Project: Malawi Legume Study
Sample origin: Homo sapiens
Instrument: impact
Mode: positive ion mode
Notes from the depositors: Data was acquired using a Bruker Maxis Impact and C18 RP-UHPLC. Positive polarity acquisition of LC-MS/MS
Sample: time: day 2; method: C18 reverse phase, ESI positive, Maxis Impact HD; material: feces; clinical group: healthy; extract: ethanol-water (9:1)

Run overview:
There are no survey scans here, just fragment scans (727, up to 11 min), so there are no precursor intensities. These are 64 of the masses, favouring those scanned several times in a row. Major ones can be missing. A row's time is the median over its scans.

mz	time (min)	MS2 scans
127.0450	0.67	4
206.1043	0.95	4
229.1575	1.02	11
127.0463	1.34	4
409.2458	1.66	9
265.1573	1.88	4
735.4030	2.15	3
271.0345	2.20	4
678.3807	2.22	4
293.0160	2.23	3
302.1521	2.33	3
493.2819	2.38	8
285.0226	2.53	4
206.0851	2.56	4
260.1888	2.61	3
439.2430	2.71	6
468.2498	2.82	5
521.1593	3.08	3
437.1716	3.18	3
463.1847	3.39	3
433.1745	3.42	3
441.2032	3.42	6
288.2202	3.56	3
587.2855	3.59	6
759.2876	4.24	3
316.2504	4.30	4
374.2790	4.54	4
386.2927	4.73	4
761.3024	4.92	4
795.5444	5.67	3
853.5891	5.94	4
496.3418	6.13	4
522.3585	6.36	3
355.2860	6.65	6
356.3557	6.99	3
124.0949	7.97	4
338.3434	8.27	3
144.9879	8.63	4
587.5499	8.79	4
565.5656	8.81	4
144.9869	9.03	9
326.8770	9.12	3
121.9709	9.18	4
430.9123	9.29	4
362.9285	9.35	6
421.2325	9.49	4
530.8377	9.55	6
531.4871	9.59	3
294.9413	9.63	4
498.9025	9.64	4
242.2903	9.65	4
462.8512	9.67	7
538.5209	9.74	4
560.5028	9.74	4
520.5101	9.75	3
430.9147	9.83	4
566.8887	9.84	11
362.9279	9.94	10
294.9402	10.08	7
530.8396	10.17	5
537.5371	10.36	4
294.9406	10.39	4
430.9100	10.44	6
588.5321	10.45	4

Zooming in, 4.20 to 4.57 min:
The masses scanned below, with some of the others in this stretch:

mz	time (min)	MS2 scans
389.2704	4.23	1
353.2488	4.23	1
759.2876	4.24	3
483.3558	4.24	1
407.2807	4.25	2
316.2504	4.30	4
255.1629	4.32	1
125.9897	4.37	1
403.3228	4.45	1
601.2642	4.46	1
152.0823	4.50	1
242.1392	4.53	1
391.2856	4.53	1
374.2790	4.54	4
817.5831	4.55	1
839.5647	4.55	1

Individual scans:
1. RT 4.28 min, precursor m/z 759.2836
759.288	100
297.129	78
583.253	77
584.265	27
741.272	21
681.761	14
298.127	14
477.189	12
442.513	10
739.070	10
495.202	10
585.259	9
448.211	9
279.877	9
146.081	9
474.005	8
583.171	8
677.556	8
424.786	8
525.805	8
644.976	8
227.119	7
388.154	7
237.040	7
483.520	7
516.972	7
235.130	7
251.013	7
Best ion formula, uncertain: C36H48NaO16+. Estimated probability 0.55.
Peak assignments:
  m/z 235.130 C12H20NaO3+
  m/z 237.040 C11H9O6+
  m/z 297.129 C22H17O+
  m/z 741.272 C36H46NaO15+ loss of H2O
  m/z 759.288 C36H48NaO16+ (precursor)

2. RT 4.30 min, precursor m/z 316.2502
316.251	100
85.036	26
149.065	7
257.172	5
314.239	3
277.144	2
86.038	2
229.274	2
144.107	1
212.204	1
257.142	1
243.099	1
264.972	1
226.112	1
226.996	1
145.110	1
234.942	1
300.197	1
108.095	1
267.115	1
The ion is C17H34NO4+. This scan alone may not settle the call.

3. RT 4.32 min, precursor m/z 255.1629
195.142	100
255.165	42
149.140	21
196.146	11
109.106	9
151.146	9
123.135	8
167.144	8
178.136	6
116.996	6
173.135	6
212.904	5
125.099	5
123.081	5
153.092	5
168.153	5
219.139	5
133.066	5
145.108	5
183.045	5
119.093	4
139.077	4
Neutral losses: C2H4O2 to 195.142. No confident formula. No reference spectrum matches.

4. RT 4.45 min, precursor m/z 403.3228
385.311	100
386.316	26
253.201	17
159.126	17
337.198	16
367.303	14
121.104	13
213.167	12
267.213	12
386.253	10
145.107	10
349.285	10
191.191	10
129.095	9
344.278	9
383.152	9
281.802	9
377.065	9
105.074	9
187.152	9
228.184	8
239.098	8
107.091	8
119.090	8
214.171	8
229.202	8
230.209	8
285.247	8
Best ion formula, uncertain: C26H43O3+.

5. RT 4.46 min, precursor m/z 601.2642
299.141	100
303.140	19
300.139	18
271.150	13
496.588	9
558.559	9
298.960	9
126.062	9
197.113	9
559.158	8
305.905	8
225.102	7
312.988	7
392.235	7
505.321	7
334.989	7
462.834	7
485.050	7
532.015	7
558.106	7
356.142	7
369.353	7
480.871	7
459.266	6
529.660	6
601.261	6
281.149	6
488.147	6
Likely formula C33H36N4O7 ([M+H]+, ion C33H37N4O7+). Estimated probability 0.88. Class: Tetrapyrroles and derivatives. This scan alone may not settle the call.
Peak assignments:
  m/z 197.113 C6H17N2O5+
  m/z 225.102 C14H13N2O+
  m/z 281.149 C14H21N2O4+
  m/z 300.139 C21H18NO+
  m/z 303.140 C21H19O2+
  m/z 356.142 C22H18N3O2+
  m/z 459.266 C29H35N2O3+ loss of C4H2N2O4
  m/z 488.147 C26H22N3O7+ loss of C7H15N
  m/z 601.261 C33H37N4O7+ (precursor)

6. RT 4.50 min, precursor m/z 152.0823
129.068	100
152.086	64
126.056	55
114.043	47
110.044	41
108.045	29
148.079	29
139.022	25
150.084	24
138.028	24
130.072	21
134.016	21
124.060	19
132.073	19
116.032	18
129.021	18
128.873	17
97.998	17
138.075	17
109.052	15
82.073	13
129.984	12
No confident formula. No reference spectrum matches.

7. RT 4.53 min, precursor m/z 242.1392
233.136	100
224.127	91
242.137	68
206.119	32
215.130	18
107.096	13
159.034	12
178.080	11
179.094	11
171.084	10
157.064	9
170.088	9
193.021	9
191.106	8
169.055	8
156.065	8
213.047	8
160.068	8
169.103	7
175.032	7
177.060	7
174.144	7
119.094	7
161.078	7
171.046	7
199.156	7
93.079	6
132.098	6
Likely formula C12H19NO4 ([M+H]+, ion C12H20NO4+).

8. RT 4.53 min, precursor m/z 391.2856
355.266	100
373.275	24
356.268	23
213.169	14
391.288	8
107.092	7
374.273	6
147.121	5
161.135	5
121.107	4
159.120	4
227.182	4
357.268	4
Likely cholic acid, CC(CCC(=O)O)C1CCC2C3C(O)CC4CC(O)CCC4(C)C3CC(O)C12C or a close isomer (C24H40O5, [M+H-H2O]+). Estimated probability 0.76. Class: Steroids and steroid derivatives. This scan alone may not settle the call.
Chance of each structure:
  15% cholic acid, CC(CCC(=O)O)C1CCC2C3C(O)CC4CC(O)CCC4(C)C3CC(O)C12C as [M+H-H2O]+
  5% 3a,4b,12a-Trihydroxy-5b-cholanoic acid, CC(CCC(=O)O)C1CCC2C3CCC4C(O)C(O)CCC4(C)C3CC(O)C12C as [M+H-H2O]+
  5% CC(CCC(=O)O)C1CCC2C3CCC4(O)CC(O)CCC4(C)C3CC(O)C12C as [M+H-H2O]+
  4% 3beta-Hydroxy-11-oxo-5beta-cholan-24-oic Acid, CC(CCC(=O)O)C1CCC2C3CCC4CC(O)CCC4(C)C3C(=O)CC12C as [M+H]+
  4% 6a,12a-Dihydroxylithocholic acid, CC(CCC(=O)O)C1CCC2C3CC(O)C4CC(O)CCC4(C)C3CC(O)C12C as [M+H-H2O]+
  67% something else
Peak assignments:
  m/z 355.266 C24H35O2+ loss of 2 H2O
  m/z 373.275 C24H37O3+ loss of H2O
  m/z 391.288 C24H39O4+ (precursor)

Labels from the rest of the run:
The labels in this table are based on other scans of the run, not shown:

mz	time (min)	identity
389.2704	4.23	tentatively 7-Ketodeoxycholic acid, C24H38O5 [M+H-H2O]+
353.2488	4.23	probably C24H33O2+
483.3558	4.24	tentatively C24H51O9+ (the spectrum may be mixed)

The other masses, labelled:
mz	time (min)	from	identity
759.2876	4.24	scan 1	tentatively C36H48NaO16+
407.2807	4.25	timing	probably [M+H]+ of the molecule that gives 389.2704 (tentatively 7-Ketodeoxycholic acid)
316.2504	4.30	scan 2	probably C17H34NO4+
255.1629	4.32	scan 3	unlabelled
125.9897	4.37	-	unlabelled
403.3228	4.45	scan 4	tentatively C26H43O3+
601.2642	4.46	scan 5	probably C33H36N4O7 [M+H]+
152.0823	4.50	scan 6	unlabelled
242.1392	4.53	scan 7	probably C12H19NO4 [M+H]+
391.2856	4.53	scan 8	likely cholic acid or an isomer, C24H40O5 [M+H-H2O]+
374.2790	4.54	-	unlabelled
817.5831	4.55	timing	probably [2M+H]+ of the molecule that gives 391.2856 (likely cholic acid or an isomer)
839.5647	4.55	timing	probably [2M+Na]+ of the molecule that gives 391.2856 (likely cholic acid or an isomer)

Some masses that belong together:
- At 4.23 min, 2 masses probably come from one molecule, tentatively 7-Ketodeoxycholic acid (C24H38O5): 389.2704 [M+H-H2O]+ and 407.2807 [M+H]+.
- At 4.53 min, 3 masses probably come from one molecule, likely cholic acid or an isomer (C24H40O5): 391.2856 [M+H-H2O]+, 817.5831 [2M+H]+ and 839.5647 [2M+Na]+.